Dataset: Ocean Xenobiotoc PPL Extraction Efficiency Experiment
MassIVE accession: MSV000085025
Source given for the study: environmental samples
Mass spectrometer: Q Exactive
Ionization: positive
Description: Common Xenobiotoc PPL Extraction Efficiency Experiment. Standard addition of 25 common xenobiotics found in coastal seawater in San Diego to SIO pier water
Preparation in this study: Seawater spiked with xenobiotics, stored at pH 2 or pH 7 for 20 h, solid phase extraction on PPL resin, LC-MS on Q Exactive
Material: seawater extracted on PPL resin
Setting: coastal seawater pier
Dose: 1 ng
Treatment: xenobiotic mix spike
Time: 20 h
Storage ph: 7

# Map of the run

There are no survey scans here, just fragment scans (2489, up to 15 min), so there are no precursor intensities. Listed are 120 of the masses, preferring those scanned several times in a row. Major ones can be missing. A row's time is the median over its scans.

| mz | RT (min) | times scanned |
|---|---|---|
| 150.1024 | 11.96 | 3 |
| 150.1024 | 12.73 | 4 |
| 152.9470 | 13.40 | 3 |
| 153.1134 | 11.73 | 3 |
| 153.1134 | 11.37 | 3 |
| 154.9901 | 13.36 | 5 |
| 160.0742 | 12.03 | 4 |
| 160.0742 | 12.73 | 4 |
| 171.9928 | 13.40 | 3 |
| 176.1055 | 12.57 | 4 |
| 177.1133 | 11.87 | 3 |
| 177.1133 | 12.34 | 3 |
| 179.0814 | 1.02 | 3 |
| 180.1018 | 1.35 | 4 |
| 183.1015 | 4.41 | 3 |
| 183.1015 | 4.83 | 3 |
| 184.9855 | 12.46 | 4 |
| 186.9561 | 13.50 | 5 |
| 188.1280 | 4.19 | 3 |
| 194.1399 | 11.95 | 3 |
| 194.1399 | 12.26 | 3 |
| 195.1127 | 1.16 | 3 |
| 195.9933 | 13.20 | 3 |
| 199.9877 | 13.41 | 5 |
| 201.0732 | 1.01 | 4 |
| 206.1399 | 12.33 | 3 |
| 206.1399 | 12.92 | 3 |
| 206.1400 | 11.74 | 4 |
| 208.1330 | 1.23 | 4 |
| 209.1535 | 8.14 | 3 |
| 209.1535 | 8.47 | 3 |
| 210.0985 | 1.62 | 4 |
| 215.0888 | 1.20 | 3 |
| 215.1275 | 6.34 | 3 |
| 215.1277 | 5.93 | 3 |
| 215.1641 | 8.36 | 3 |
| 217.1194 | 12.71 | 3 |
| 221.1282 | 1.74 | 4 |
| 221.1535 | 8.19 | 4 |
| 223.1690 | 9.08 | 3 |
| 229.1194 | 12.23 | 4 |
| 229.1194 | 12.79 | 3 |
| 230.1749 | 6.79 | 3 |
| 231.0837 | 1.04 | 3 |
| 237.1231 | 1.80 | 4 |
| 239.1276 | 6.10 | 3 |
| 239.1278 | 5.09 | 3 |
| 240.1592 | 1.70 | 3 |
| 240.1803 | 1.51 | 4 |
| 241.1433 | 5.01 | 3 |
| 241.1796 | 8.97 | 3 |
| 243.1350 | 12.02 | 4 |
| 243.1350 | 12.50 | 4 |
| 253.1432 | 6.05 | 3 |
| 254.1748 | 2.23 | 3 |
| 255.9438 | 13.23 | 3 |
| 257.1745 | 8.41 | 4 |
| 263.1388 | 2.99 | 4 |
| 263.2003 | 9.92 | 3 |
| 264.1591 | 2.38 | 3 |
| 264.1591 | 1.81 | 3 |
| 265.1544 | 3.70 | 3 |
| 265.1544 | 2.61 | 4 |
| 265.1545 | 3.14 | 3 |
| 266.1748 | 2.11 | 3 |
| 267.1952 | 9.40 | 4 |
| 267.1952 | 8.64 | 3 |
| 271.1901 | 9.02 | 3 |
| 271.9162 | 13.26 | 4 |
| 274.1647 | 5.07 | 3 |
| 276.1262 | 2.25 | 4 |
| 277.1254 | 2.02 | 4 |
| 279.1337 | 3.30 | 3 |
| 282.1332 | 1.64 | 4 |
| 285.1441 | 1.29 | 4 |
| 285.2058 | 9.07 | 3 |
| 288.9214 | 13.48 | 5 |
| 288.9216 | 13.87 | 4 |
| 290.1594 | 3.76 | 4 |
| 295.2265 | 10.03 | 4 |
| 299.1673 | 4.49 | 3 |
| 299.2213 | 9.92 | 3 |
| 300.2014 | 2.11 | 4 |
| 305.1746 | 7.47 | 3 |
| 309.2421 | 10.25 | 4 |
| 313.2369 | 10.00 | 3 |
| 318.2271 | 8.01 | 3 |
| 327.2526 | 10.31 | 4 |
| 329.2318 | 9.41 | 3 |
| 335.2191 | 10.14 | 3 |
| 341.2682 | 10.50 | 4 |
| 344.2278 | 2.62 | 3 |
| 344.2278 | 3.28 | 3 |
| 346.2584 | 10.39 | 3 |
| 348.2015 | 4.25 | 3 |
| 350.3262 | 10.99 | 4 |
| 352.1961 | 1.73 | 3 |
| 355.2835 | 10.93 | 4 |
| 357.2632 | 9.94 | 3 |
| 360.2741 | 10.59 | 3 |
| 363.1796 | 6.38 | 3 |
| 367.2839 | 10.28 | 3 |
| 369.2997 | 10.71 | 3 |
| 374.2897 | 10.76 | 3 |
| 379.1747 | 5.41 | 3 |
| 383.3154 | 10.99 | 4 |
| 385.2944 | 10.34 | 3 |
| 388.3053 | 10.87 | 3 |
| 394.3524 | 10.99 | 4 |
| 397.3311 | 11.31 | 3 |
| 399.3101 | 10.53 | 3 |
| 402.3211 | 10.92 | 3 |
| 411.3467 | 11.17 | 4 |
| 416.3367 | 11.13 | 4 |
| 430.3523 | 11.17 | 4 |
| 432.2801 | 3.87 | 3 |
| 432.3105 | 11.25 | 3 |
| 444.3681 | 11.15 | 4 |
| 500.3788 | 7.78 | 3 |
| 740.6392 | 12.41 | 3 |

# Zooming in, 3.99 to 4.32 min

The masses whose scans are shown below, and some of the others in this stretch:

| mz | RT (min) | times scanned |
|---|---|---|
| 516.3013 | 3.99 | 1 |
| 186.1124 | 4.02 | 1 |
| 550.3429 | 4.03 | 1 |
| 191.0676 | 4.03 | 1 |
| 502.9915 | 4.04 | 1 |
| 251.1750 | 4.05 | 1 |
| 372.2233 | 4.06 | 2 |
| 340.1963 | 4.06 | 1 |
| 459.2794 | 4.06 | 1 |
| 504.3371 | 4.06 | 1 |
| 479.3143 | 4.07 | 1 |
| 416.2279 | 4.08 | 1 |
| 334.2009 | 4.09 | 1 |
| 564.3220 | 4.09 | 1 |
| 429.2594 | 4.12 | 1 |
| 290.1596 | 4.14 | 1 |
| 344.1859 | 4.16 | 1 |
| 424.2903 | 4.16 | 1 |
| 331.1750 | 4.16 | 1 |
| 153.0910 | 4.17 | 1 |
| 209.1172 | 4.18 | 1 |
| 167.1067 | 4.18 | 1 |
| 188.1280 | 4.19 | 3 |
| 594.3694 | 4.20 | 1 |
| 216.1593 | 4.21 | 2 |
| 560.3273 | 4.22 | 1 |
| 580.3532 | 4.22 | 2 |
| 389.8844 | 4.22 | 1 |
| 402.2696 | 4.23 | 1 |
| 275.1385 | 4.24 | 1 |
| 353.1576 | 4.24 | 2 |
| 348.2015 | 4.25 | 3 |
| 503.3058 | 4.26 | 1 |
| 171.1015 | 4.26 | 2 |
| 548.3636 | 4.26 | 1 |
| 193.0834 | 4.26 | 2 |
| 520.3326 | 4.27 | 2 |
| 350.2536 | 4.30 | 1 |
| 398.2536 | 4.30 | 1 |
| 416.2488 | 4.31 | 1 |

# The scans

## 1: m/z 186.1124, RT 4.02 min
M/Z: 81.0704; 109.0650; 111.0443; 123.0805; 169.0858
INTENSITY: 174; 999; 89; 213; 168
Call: Ion formula C9H16NO3+; adduct and structure open. (p = 1.00).
Assigned peaks: 169.0858 C9H13O3+ loss of NH3; 111.0443 C6H7O2+ loss of C3H9NO; 109.0650 C7H9O+ loss of C2H7NO2; 81.0704 C6H9+

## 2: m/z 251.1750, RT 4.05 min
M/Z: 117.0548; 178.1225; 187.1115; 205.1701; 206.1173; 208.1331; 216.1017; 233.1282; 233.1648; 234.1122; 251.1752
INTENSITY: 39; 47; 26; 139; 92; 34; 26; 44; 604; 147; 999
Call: Ion formula C14H23N2O2+; adduct and structure open. (p = 0.99).
Assigned peaks: 251.1752 C14H23N2O2+ (precursor); 233.1648 C14H21N2O+ loss of H2O; 208.1331 C12H18NO2+ loss of C2H5N; 206.1173 C12H16NO2+ loss of C2H7N; 205.1701 C13H21N2+ loss of CH2O2; 187.1115 C13H15O+; 178.1225 C11H16NO+ loss of C3H7NO

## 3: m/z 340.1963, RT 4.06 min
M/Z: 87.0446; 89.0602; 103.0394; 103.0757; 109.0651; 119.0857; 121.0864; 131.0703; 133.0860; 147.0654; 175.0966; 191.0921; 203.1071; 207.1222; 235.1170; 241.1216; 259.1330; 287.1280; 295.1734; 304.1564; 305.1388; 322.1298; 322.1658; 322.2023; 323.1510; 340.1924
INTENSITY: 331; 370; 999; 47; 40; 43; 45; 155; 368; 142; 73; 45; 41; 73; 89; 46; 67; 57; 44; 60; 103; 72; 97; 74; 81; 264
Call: Tentatively 1,4,7,10,13,16,19-heptaoxacyclohenicosan-2-one, O=C1COCCOCCOCCOCCOCCOCCO1 (C14H26O8, [M+NH4]+). (p = 0.60).
Chance of each structure for C14H26O8 [M+NH4]+: 1,4,7,10,13,16,19-heptaoxacyclohenicosan-2-one, O=C1COCCOCCOCCOCCOCCOCCO1, p=60%; none of these, p=40%
Assigned peaks: 207.1222 C9H19O5+; 191.0921 C8H15O5+; 175.0966 C8H15O4+; 147.0654 C6H11O4+; 131.0703 C6H11O3+; 119.0857 C9H11+; 109.0651 C7H9O+; 103.0757 C5H11O2+; 103.0394 C4H7O3+; 89.0602 C4H9O2+; 87.0446 C4H7O2+

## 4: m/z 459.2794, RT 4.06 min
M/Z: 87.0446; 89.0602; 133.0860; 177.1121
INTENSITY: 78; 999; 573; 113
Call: Ion formula C20H43O11+; adduct and structure open. (p = 0.99). Class: Organooxygen compounds.
Assigned peaks: 177.1121 C8H17O4+; 89.0602 C4H9O2+; 87.0446 C4H7O2+

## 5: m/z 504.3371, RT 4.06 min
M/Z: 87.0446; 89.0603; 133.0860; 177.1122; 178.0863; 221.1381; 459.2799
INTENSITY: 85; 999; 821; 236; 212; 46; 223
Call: Ion formula C22H50NO11+; adduct and structure open. (p = 0.97). Class: Organooxygen compounds.
Assigned peaks: 459.2799 C20H43O11+ loss of C2H7N; 221.1381 C10H21O5+; 178.0863 C10H12NO2+; 177.1122 C8H17O4+; 89.0603 C4H9O2+; 87.0446 C4H7O2+

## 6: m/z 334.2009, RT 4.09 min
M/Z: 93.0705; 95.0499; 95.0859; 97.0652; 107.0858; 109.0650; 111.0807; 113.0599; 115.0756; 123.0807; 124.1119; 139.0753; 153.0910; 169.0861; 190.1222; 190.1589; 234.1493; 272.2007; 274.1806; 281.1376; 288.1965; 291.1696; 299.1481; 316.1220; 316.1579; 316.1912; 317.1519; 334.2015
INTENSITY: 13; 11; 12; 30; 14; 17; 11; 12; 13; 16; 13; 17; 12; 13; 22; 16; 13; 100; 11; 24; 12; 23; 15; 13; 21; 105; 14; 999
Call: C19H28NO4+; most likely C19H27NO4 as [M+H]+. No structure assigned. (p = 0.75).
Assigned peaks: 334.2015 C19H28NO4+ (precursor); 316.1912 C19H26NO3+ loss of H2O; 288.1965 C18H26NO2+ loss of CH2O2; 274.1806 C17H24NO2+ loss of C2H4O2; 272.2007 C18H26NO+ loss of CH2O3; 234.1493 C14H20NO2+; 190.1589 C13H20N+; 190.1222 C12H16NO+; 169.0861 C9H13O3+; 153.0910 C9H13O2+; 139.0753 C8H11O2+; 124.1119 C8H14N+; 115.0756 C6H11O2+; 113.0599 C6H9O2+; 111.0807 C7H11O+; 109.0650 C7H9O+; 107.0858 C8H11+; 97.0652 C6H9O+; 95.0859 C7H11+; 95.0499 C6H7O+; 93.0705 C7H9+

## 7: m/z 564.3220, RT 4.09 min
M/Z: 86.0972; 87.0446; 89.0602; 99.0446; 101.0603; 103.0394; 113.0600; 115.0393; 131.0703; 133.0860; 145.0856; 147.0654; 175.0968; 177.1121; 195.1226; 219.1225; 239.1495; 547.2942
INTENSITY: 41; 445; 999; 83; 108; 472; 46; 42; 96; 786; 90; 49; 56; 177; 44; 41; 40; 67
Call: C23H50NO14+; most likely C23H46O14 as [M+NH4]+. No structure assigned. (p = 0.98). Class: Glycerolipids.
Assigned peaks: 239.1495 C10H23O6+; 219.1225 C10H19O5+; 195.1226 C8H19O5+; 177.1121 C8H17O4+; 175.0968 C8H15O4+; 147.0654 C6H11O4+; 145.0856 C7H13O3+; 131.0703 C6H11O3+; 115.0393 C5H7O3+; 113.0600 C6H9O2+; 103.0394 C4H7O3+; 101.0603 C5H9O2+; 99.0446 C5H7O2+; 89.0602 C4H9O2+; 87.0446 C4H7O2+

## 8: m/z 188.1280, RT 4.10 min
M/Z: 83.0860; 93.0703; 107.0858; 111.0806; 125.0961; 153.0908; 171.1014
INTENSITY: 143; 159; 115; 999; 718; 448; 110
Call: Ion formula C9H18NO3+; adduct and structure open. (p = 1.00). Class: Lactones.
Assigned peaks: 171.1014 C9H15O3+ loss of NH3; 153.0908 C9H13O2+ loss of H2O + NH3; 125.0961 C8H13O+ loss of CH5NO2; 111.0806 C7H11O+ loss of C2H7NO2; 107.0858 C8H11+; 93.0703 C7H9+; 83.0860 C6H11+

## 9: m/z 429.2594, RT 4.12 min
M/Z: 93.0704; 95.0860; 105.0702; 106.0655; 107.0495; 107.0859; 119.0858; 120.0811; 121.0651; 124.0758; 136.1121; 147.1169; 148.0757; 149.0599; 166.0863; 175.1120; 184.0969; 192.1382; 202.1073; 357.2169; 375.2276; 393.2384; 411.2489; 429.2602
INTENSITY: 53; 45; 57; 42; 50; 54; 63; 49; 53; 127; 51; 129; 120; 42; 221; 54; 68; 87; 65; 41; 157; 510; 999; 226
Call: C21H37N2O7+; most likely C21H36N2O7 as [M+H]+. No structure assigned. (p = 0.98).
Assigned peaks: 429.2602 C21H37N2O7+ (precursor); 411.2489 C21H35N2O6+ loss of H2O; 393.2384 C21H33N2O5+ loss of 2 H2O; 375.2276 C21H31N2O4+ loss of 3 H2O; 202.1073 C9H16NO4+; 192.1382 C12H18NO+; 184.0969 C9H14NO3+; 175.1120 C12H15O+; 166.0863 C9H12NO2+; 149.0599 C9H9O2+; 148.0757 C9H10NO+; 147.1169 C11H15+; 136.1121 C9H14N+; 124.0758 C7H10NO+; 121.0651 C8H9O+; 120.0811 C8H10N+; 119.0858 C9H11+; 107.0859 C8H11+; 107.0495 C7H7O+; 106.0655 C7H8N+; 105.0702 C8H9+; 95.0860 C7H11+; 93.0704 C7H9+

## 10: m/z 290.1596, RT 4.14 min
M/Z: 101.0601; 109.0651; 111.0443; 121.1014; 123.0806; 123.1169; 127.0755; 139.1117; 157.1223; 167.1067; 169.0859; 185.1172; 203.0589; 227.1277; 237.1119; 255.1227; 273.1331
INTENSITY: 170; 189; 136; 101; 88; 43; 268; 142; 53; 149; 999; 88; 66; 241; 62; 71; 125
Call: Ion formula C13H24NO6+; adduct and structure open. (p = 0.99).
Assigned peaks: 273.1331 C13H21O6+ loss of NH3; 255.1227 C13H19O5+ loss of H2O + NH3; 237.1119 C13H17O4+ loss of 2 H2O + NH3; 227.1277 C12H19O4+ loss of CH5NO2; 185.1172 C10H17O3+; 169.0859 C9H13O3+; 167.1067 C10H15O2+; 157.1223 C9H17O2+; 139.1117 C9H15O+; 127.0755 C7H11O2+; 123.1169 C9H15+; 111.0443 C6H7O2+; 109.0651 C7H9O+; 101.0601 C5H9O2+

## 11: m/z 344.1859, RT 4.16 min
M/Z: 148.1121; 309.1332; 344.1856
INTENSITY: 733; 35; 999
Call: Ion formula probably C20H26NO4+. (p = 0.83).
Assigned peaks: 344.1856 C20H26NO4+ (precursor); 148.1121 C10H14N+

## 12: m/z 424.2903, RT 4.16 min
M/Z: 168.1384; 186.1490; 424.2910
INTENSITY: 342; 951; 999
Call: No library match. Formula candidates: C20H42NO8+, score 0.70. If C20H42NO8+: fragment formulas: 186.1490 C10H20NO2+, 168.1384 C10H18NO+.

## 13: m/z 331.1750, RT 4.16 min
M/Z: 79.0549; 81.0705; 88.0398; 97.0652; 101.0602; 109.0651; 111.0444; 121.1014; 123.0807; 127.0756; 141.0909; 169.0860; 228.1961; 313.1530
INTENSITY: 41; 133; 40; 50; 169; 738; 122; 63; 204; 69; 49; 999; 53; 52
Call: Ion formula probably C16H27O7+. (p = 0.53).
Assigned peaks: 169.0860 C9H13O3+; 141.0909 C8H13O2+; 127.0756 C7H11O2+; 111.0444 C6H7O2+; 109.0651 C7H9O+; 101.0602 C5H9O2+; 97.0652 C6H9O+; 81.0705 C6H9+; 79.0549 C6H7+

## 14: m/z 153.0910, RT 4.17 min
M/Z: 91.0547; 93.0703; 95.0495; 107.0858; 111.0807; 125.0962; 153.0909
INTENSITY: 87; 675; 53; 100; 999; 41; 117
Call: Ion formula C9H13O2+; adduct and structure open. (p = 1.00).
Assigned peaks: 153.0909 C9H13O2+ (precursor); 125.0962 C8H13O+ loss of CO; 111.0807 C7H11O+ loss of C2H2O; 107.0858 C8H11+ loss of CH2O2; 95.0495 C6H7O+ loss of C3H6O; 93.0703 C7H9+ loss of C2H4O2; 91.0547 C7H7+ loss of C2H6O2

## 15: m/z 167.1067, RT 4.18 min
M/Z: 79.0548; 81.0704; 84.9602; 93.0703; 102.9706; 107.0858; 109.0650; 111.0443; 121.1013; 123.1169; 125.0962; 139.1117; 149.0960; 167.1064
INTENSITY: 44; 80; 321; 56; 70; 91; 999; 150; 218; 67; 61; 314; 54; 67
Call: Ion formula C10H15O2+; adduct and structure open. (p = 0.99).
Assigned peaks: 167.1064 C10H15O2+ (precursor); 149.0960 C10H13O+ loss of H2O; 139.1117 C9H15O+ loss of CO; 125.0962 C8H13O+ loss of C2H2O; 123.1169 C9H15+ loss of CO2; 111.0443 C6H7O2+ loss of C4H8; 109.0650 C7H9O+ loss of C3H6O; 107.0858 C8H11+ loss of C2H4O2; 93.0703 C7H9+ loss of C3H6O2; 81.0704 C6H9+ loss of C4H6O2; 79.0548 C6H7+ loss of C4H8O2

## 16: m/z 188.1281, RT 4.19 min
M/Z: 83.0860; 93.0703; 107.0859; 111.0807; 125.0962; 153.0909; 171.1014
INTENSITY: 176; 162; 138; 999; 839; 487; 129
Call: Ion formula C9H18NO3+; adduct and structure open. (p = 1.00). Class: Lactones.
Assigned peaks: 171.1014 C9H15O3+ loss of NH3; 153.0909 C9H13O2+ loss of H2O + NH3; 125.0962 C8H13O+ loss of CH5NO2; 111.0807 C7H11O+ loss of C2H7NO2; 107.0859 C8H11+; 93.0703 C7H9+; 83.0860 C6H11+

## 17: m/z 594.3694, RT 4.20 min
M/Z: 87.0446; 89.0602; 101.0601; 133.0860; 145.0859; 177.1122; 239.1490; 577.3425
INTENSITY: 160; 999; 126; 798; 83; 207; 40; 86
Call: C25H56NO14+; most likely C25H52O14 as [M+NH4]+. No structure assigned. (p = 0.97). Class: Glycerolipids.
Chance of each structure for C25H52O14 [M+NH4]+: OCCOCCOCCOCCOCCOCCOCC(O)COCCOCCOCCOCCOCCO (in silico), p=7%; OCCOCCOCCOCCOCCOCCOCCOCCOCCOCCOCCOCC(O)CO (in silico), p=5%; COC(O)COCCOCCOCCOCCOCCOCCOCCOCCOCCOCCOCCO, p=4%; OCCOCCOCCOCCOCCOCCOCCOCC(O)COCCOCCOCCOCCO (in silico), p=3%; none of these, p=81%
Assigned peaks: 577.3425 C25H53O14+ loss of NH3; 239.1490 C10H23O6+; 177.1122 C8H17O4+; 145.0859 C7H13O3+; 101.0601 C5H9O2+; 89.0602 C4H9O2+; 87.0446 C4H7O2+

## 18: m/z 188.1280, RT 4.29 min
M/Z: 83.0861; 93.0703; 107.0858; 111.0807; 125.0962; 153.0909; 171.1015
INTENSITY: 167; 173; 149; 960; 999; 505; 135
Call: Ion formula C9H18NO3+; adduct and structure open. (p = 1.00). Class: Lactones.
Assigned peaks: 171.1015 C9H15O3+ loss of NH3; 153.0909 C9H13O2+ loss of H2O + NH3; 125.0962 C8H13O+ loss of CH5NO2; 111.0807 C7H11O+ loss of C2H7NO2; 107.0858 C8H11+; 93.0703 C7H9+; 83.0861 C6H11+

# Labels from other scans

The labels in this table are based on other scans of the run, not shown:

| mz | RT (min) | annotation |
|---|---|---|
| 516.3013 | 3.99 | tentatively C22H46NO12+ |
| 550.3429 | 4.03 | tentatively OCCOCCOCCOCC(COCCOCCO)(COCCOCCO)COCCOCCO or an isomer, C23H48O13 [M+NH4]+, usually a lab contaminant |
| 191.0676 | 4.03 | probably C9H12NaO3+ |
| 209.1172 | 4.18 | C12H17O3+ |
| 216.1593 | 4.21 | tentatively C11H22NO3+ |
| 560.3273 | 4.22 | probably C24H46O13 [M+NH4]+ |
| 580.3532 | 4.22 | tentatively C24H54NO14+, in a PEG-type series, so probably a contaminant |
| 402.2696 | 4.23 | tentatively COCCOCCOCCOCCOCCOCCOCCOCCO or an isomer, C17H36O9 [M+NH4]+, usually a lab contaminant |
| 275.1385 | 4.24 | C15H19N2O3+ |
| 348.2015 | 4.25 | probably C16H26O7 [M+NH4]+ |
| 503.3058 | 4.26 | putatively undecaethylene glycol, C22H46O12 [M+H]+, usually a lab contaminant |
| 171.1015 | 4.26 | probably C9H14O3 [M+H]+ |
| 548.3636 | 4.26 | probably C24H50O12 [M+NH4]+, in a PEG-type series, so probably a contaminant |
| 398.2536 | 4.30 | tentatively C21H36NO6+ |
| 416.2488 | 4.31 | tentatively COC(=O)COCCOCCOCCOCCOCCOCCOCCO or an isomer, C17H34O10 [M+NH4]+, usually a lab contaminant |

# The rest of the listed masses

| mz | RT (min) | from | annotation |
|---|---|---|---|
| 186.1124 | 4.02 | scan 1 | C9H16NO3+ |
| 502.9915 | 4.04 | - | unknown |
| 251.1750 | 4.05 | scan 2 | C14H23N2O2+ |
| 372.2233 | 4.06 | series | probably a PEG-type polymer or detergent, one of a series with steps of C2H4O |
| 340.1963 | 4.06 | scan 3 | tentatively 1,4,7,10,13,16,19-heptaoxacyclohenicosan-2-one, C14H26O8 [M+NH4]+, usually a lab contaminant |
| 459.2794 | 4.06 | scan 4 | C20H43O11+, in a PEG-type series, so probably a contaminant |
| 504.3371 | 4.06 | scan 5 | C22H50NO11+, in a PEG-type series, so probably a contaminant |
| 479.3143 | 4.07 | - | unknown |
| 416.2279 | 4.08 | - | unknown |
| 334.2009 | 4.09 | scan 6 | probably C19H27NO4 [M+H]+ |
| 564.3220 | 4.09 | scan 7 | probably C23H46O14 [M+NH4]+ |
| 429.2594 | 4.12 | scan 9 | probably C21H36N2O7 [M+H]+ |
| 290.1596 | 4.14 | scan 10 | C13H24NO6+ |
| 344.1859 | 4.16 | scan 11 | tentatively C20H26NO4+ |
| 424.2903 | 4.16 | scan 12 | unknown |
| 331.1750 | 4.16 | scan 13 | tentatively C16H27O7+ |
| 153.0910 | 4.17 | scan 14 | C9H13O2+ |
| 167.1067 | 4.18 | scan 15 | C10H15O2+ |
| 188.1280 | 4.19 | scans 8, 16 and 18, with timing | probably [M+NH4]+ of the molecule that gives 171.1015 (C9H14O3) |
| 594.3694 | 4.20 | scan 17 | probably C25H52O14 [M+NH4]+, in a PEG-type series, so probably a contaminant |
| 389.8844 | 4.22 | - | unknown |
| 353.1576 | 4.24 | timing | probably [M+Na]+ of the molecule that gives 348.2015 (C16H26O7) |
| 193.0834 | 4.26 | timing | probably [M+Na]+ of the molecule that gives 171.1015 (C9H14O3) |
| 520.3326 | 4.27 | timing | probably [M+NH4]+ of the molecule that gives 503.3058 (putatively undecaethylene glycol), usually a lab contaminant |
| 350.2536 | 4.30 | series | probably a PEG-type polymer or detergent, one of a series with steps of C2H4O |

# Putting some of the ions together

- At 4.25 min, 2 masses probably come from one molecule, C16H26O7: 348.2015 [M+NH4]+ and 353.1576 [M+Na]+.
- At 4.26 min, 2 masses probably come from one molecule, putatively undecaethylene glycol (C22H46O12), usually a lab contaminant: 503.3058 [M+H]+ and 520.3326 [M+NH4]+.
- At 4.26 min, 3 masses probably come from one molecule, C9H14O3: 171.1015 [M+H]+, 193.0834 [M+Na]+ and 188.1280 [M+NH4]+.